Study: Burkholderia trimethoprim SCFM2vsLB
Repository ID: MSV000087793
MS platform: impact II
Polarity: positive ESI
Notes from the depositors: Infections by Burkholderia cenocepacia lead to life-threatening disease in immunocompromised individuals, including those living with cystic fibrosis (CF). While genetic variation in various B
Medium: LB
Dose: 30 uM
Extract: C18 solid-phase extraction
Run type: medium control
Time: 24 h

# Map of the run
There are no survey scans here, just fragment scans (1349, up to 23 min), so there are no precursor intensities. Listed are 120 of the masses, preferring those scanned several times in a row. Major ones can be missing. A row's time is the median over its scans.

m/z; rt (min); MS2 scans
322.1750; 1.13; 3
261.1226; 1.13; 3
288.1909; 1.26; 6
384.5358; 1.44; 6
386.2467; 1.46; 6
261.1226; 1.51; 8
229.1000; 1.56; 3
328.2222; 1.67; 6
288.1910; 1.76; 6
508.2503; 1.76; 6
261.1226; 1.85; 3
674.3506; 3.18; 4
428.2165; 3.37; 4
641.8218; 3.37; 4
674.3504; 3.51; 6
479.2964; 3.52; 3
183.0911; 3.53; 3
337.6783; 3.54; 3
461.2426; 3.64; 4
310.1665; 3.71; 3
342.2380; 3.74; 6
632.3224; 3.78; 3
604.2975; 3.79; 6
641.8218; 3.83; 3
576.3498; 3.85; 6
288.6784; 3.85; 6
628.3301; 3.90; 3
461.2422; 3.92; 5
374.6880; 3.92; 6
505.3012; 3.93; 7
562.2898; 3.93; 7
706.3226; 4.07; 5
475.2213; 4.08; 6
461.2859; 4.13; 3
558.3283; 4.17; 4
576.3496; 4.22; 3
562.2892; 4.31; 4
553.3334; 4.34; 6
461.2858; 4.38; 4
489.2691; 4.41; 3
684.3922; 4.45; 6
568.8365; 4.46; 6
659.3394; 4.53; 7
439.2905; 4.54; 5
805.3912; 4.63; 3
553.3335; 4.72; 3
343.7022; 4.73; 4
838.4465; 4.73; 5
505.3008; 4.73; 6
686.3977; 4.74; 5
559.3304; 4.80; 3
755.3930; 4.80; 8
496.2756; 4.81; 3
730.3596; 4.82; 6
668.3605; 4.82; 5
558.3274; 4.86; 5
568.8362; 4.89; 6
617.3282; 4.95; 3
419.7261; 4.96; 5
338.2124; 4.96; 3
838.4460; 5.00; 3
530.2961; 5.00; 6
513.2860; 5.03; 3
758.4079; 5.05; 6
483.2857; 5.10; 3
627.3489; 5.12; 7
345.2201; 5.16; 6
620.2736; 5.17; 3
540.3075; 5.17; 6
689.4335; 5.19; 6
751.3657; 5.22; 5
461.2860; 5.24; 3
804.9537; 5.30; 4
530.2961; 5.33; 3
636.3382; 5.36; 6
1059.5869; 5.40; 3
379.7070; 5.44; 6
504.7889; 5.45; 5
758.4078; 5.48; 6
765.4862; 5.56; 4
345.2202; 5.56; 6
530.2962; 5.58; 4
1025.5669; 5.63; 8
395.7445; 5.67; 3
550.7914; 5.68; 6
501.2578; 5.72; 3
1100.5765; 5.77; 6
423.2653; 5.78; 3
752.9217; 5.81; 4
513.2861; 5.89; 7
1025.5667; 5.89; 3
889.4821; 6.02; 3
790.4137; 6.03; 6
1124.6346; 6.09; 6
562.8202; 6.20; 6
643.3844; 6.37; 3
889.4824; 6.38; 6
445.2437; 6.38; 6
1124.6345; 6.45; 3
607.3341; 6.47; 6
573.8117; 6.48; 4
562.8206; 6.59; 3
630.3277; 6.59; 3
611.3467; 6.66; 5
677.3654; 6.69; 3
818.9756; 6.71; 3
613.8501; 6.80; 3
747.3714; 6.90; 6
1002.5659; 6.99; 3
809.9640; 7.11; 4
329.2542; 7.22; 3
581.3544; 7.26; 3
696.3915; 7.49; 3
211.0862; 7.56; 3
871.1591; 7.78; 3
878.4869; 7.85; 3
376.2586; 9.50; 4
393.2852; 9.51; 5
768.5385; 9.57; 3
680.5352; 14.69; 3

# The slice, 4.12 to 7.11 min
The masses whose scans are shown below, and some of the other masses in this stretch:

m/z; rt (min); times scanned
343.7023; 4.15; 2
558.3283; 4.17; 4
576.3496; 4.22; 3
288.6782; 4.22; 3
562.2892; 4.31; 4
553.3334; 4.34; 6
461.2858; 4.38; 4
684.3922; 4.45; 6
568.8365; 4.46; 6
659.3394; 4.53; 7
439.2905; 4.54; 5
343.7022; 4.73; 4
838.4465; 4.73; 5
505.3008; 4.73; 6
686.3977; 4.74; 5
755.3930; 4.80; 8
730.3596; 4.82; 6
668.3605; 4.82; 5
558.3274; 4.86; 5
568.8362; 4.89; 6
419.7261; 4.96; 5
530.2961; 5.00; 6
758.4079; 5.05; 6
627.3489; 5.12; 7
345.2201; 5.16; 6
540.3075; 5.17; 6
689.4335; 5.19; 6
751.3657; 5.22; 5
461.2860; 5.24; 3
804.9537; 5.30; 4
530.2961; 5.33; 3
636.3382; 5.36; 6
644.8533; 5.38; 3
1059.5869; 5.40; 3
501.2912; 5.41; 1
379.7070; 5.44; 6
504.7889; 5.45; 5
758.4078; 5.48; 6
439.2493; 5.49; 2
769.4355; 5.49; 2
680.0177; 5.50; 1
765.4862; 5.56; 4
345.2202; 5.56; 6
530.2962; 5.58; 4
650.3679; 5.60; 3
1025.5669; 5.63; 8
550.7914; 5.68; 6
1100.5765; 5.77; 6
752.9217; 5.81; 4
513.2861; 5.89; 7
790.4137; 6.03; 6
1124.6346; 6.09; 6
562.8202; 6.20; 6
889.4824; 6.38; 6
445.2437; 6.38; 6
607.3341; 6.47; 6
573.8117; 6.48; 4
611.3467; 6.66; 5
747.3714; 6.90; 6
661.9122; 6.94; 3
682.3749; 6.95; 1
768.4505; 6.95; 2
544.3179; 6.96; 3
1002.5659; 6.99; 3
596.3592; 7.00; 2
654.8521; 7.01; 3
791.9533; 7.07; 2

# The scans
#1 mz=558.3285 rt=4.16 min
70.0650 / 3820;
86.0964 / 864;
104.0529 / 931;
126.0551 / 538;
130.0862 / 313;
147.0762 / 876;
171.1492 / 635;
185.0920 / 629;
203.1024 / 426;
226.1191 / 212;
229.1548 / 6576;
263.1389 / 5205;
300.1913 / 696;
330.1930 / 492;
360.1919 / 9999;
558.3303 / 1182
Tentatively CC(C)C(N)C(=O)NC(C(=O)N1CCCC1C(=O)N1CCCC1C(=O)NC(Cc1ccccc1)C(=O)O)C(C)C or a related isomer (C29H43N5O6, [M+H]+).
Peak assignments:
  558.3303 precursor
  300.1913 C14H26N3O4+
  263.1389 C14H19N2O3+
  229.1548 C11H21N2O3+
  203.1024 C8H15N2O4+
  185.0920 C8H13N2O3+
  171.1492 C9H19N2O+
  147.0762 C5H11N2O3+
  126.0551 C6H8NO2+
  86.0964 C5H12N+
  70.0650 C4H8N+

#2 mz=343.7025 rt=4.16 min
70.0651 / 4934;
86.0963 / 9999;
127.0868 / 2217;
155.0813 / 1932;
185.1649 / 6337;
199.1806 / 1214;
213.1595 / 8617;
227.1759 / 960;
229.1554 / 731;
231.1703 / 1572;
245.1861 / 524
Low-mass fragments fit 127.0868 C6H11N2O+, 86.0963 C5H12N+, 70.0651 C4H8N+.

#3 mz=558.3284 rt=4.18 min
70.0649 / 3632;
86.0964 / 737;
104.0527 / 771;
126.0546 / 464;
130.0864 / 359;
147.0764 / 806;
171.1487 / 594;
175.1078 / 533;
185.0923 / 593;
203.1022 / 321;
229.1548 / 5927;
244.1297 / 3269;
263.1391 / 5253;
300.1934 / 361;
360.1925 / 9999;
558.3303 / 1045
Tentatively CC(C)C(N)C(=O)NC(C(=O)N1CCCC1C(=O)N1CCCC1C(=O)NC(Cc1ccccc1)C(=O)O)C(C)C or a related isomer (C29H43N5O6, [M+H]+).
Peak assignments:
  558.3303 precursor
  360.1925 C21H28O5+•
  263.1391 C14H19N2O3+
  229.1548 C11H21N2O3+
  185.0923 C8H13N2O3+
  175.1078 C7H15N2O3+
  171.1487 C9H19N2O+
  147.0764 C5H11N2O3+
  126.0546 C6H8NO2+
  86.0964 C5H12N+
  70.0649 C4H8N+

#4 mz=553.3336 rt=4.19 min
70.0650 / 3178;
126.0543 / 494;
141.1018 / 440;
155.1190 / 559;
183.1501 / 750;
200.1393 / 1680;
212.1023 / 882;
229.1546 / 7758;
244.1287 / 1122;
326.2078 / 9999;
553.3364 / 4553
Ion C26H45N6O7+, likely [M+H]+ of C26H44N6O7; structure open. Class: Polypeptides. A better scan would help confirm this.
Peak assignments:
  553.3364 precursor
  244.1287 C10H18N3O4+
  229.1546 C11H21N2O3+
  212.1023 C9H14N3O3+
  200.1393 C9H18N3O2+
  141.1018 C7H13N2O+
  126.0543 C6H8NO2+
  70.0650 C4H8N+

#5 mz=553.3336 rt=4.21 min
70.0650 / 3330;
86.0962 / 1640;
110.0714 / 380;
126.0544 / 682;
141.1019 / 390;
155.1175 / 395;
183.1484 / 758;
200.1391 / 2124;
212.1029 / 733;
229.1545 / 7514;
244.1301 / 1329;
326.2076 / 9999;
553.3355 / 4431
Ion C26H45N6O7+, likely [M+H]+ of C26H44N6O7; structure open. A better scan would help confirm this.
Peak assignments:
  553.3355 precursor
  229.1545 C11H21N2O3+
  212.1029 C9H14N3O3+
  200.1391 C9H18N3O2+
  183.1484 C10H19N2O+
  126.0544 C6H8NO2+
  86.0962 C5H12N+
  70.0650 C4H8N+

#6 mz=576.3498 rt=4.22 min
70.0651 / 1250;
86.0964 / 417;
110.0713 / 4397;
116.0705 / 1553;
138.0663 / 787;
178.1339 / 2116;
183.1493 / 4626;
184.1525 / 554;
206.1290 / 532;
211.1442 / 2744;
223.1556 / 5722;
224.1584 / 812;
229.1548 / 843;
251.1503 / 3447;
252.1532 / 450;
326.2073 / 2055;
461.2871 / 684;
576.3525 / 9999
Low-mass fragments fit 116.0705 C5H10NO2+, 86.0964 C5H12N+, 70.0651 C4H8N+.

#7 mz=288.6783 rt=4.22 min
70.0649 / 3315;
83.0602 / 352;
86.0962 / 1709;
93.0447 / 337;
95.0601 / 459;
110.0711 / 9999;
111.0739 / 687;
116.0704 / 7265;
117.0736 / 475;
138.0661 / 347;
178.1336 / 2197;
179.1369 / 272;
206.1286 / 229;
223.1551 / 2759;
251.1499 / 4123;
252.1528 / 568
Low-mass fragments fit 86.0962 C5H12N+, 70.0649 C4H8N+.

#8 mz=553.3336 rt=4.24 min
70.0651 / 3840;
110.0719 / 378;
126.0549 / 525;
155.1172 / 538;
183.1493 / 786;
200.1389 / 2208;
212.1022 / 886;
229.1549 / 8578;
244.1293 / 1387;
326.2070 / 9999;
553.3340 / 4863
Ion C26H45N6O7+, likely [M+H]+ of C26H44N6O7; structure open. A better scan would help confirm this.
Peak assignments:
  553.3340 precursor
  326.2070 C16H28N3O4+
  244.1293 C10H18N3O4+
  229.1549 C11H21N2O3+
  212.1022 C9H14N3O3+
  200.1389 C9H18N3O2+
  183.1493 C10H19N2O+
  155.1172 C8H15N2O+
  126.0549 C6H8NO2+
  70.0651 C4H8N+

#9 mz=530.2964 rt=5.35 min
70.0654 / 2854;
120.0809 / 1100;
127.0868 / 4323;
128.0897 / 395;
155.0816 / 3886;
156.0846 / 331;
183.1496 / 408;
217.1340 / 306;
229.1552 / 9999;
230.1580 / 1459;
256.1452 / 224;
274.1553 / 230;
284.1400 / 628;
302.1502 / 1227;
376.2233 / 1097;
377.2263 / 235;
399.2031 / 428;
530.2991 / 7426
Low-mass fragments fit 155.0816 C7H11N2O2+, 127.0868 C6H11N2O+, 120.0809 C8H10N+, 70.0654 C4H8N+.

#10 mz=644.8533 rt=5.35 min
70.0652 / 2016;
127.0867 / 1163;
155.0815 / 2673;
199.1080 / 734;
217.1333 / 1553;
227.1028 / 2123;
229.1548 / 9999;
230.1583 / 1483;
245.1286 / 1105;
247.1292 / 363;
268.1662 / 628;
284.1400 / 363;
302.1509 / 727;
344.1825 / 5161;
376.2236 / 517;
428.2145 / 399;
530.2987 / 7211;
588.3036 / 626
Low-mass fragments fit 155.0815 C7H11N2O2+, 127.0867 C6H11N2O+, 70.0652 C4H8N+.

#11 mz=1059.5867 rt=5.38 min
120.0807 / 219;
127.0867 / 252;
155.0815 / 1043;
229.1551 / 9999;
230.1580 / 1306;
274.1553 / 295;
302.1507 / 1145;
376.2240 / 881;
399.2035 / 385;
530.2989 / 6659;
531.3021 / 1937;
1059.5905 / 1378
Ion formula C54H79N10O12+; adduct and structure open.

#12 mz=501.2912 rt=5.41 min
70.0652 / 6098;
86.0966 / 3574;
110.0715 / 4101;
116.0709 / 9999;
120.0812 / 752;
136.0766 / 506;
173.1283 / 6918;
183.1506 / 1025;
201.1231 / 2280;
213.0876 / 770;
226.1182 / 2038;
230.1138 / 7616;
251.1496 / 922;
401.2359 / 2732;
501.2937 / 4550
Low-mass fragments fit 173.1283 C8H17N2O2+, 116.0709 C5H10NO2+, 86.0966 C5H12N+, 70.0652 C4H8N+.

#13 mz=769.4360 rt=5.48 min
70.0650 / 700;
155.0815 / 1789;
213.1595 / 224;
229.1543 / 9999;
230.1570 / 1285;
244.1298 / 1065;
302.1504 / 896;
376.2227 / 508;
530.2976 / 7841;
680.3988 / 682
Low-mass fragments fit 155.0815 C7H11N2O2+, 70.0650 C4H8N+.

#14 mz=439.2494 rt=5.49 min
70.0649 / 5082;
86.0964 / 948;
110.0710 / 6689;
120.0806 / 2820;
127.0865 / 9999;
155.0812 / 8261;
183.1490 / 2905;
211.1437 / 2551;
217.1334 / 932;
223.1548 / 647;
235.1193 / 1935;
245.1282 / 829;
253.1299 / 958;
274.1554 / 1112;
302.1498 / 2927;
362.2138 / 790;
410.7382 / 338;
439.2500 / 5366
Low-mass fragments fit 155.0812 C7H11N2O2+, 127.0865 C6H11N2O+, 120.0806 C8H10N+, 110.0710 C5H8N3+, 86.0964 C5H12N+, 70.0649 C4H8N+.

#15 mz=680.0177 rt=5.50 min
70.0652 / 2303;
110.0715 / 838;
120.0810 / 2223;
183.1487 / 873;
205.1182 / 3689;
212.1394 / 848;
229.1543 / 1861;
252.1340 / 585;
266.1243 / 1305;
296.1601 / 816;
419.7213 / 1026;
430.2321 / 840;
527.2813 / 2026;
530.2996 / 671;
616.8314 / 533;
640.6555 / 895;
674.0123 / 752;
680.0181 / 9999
Low-mass fragments fit 120.0810 C8H10N+, 70.0652 C4H8N+.

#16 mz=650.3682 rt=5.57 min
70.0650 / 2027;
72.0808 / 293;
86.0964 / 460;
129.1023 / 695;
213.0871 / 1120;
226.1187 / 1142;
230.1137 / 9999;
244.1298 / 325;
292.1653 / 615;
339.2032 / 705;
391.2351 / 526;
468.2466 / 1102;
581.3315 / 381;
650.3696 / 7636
Low-mass fragments fit 129.1023 C6H13N2O+, 70.0650 C4H8N+.

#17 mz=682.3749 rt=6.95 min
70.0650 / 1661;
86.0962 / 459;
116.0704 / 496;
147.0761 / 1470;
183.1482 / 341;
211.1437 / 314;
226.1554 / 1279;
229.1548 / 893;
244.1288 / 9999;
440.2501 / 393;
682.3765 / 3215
Low-mass fragments fit 147.0761 C5H11N2O3+, 70.0650 C4H8N+.

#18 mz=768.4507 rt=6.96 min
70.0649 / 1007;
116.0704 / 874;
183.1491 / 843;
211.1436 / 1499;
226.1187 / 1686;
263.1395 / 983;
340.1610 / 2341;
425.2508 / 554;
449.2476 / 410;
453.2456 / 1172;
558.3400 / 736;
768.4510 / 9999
Low-mass fragments fit 116.0704 C5H10NO2+, 70.0649 C4H8N+.

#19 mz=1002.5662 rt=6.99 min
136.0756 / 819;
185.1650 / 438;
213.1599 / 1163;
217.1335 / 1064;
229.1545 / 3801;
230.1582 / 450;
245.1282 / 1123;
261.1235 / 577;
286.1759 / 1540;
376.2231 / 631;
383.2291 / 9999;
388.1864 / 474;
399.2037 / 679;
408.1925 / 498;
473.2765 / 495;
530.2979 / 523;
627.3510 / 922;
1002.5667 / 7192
Ion C52H76N9O11+, likely [M+H]+ of C52H75N9O11; structure open.
Peak assignments:
  1002.5667 precursor
  399.2037 C22H23N8+
  261.1235 C14H17N2O3+
  245.1282 C14H17N2O2+
  229.1545 C11H21N2O3+
  217.1335 C13H17N2O+
  213.1599 C11H21N2O2+
  185.1650 C10H21N2O+
  136.0756 C8H10NO+

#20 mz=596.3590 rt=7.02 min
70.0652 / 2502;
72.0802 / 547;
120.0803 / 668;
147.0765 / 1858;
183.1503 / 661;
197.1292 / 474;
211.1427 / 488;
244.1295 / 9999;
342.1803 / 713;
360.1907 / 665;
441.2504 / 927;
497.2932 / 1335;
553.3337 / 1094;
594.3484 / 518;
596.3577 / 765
Low-mass fragments fit 147.0765 C5H11N2O3+, 120.0803 C8H10N+, 72.0802 C4H10N+, 70.0652 C4H8N+.

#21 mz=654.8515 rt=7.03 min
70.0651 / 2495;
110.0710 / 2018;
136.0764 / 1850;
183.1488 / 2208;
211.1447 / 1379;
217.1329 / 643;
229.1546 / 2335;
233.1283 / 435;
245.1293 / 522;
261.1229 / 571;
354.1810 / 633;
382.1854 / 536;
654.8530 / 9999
Low-mass fragments fit 110.0710 C5H8N3+, 70.0651 C4H8N+.

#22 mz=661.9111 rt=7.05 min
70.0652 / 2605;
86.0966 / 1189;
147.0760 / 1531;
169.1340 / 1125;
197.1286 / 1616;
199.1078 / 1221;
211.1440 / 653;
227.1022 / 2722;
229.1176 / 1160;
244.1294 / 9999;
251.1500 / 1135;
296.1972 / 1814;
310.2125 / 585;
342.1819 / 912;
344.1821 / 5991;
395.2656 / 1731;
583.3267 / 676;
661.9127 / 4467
Low-mass fragments fit 147.0760 C5H11N2O3+, 86.0966 C5H12N+, 70.0652 C4H8N+.

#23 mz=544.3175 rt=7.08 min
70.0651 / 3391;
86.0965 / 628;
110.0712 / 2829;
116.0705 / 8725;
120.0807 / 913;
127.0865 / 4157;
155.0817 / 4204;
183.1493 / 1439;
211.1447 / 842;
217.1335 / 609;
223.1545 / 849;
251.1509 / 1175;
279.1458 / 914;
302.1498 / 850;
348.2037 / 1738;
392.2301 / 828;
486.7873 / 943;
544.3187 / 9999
Low-mass fragments fit 127.0865 C6H11N2O+, 120.0807 C8H10N+, 116.0705 C5H10NO2+, 110.0712 C5H8N3+, 86.0965 C5H12N+, 70.0651 C4H8N+.

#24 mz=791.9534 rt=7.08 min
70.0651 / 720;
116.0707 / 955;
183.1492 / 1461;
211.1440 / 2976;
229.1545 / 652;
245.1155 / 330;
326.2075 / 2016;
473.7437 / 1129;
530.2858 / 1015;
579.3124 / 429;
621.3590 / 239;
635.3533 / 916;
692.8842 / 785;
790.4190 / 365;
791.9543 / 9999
Low-mass fragments fit 116.0707 C5H10NO2+, 70.0651 C4H8N+.

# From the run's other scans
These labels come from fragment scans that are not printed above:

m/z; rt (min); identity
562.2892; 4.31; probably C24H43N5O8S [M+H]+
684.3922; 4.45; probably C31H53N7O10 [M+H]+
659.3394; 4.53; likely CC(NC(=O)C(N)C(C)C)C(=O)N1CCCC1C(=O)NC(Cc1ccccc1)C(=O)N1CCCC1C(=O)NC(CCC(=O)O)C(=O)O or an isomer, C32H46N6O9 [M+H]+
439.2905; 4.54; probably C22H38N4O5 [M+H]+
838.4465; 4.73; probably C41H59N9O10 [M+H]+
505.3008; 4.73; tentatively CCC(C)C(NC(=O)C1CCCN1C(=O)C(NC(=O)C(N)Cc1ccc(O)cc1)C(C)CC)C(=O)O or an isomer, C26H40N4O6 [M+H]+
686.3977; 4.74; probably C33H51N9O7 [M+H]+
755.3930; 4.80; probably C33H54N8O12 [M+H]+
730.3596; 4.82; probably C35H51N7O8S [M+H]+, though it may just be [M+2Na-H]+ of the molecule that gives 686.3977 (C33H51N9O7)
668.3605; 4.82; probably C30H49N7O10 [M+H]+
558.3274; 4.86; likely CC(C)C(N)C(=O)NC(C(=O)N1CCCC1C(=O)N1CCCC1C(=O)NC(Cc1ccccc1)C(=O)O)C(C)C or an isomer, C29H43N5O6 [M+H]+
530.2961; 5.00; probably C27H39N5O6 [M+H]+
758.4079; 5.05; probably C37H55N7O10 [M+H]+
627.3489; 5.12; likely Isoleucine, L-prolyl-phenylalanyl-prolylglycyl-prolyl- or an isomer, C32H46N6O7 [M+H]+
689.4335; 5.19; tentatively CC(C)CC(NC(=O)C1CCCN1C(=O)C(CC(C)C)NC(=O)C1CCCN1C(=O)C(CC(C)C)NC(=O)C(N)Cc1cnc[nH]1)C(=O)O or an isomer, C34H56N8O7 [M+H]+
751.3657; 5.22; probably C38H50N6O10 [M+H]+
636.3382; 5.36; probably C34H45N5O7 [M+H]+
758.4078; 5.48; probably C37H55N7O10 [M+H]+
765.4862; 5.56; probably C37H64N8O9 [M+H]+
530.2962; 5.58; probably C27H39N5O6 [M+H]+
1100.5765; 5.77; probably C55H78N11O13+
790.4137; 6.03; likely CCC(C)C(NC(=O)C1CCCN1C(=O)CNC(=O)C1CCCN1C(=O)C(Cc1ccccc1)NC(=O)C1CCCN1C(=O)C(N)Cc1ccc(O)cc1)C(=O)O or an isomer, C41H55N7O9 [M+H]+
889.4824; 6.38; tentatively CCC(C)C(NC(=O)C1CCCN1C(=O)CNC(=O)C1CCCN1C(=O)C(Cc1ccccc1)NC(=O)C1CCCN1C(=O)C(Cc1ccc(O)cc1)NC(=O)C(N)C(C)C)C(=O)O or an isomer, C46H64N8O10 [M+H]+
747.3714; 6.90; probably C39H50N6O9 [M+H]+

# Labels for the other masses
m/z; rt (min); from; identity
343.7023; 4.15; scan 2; unassigned
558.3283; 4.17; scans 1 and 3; tentatively CC(C)C(N)C(=O)NC(C(=O)N1CCCC1C(=O)N1CCCC1C(=O)NC(Cc1ccccc1)C(=O)O)C(C)C or an isomer, C29H43N5O6 [M+H]+
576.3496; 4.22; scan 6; unassigned
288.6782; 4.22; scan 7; unassigned
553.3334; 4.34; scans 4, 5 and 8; probably C26H44N6O7 [M+H]+
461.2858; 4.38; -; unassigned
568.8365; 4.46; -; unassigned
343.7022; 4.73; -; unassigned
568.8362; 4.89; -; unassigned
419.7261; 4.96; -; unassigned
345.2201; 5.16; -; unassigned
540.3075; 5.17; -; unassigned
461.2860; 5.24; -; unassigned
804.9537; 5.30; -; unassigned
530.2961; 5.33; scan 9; unassigned
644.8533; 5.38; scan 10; unassigned
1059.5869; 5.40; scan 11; probably C54H79N10O12+
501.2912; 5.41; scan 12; unassigned
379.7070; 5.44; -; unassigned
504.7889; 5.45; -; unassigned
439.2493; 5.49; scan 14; unassigned
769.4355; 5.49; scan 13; unassigned
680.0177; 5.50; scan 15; unassigned
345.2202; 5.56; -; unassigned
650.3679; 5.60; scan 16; unassigned
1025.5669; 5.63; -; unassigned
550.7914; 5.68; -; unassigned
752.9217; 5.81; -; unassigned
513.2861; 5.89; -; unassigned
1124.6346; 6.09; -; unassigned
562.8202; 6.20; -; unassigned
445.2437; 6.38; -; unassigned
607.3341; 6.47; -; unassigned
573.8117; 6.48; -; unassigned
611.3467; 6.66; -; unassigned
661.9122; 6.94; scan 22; unassigned
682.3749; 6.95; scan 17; unassigned
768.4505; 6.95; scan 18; unassigned
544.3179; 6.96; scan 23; unassigned
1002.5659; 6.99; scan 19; probably C52H75N9O11 [M+H]+
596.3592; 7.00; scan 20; unassigned
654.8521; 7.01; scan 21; unassigned
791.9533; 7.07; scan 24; unassigned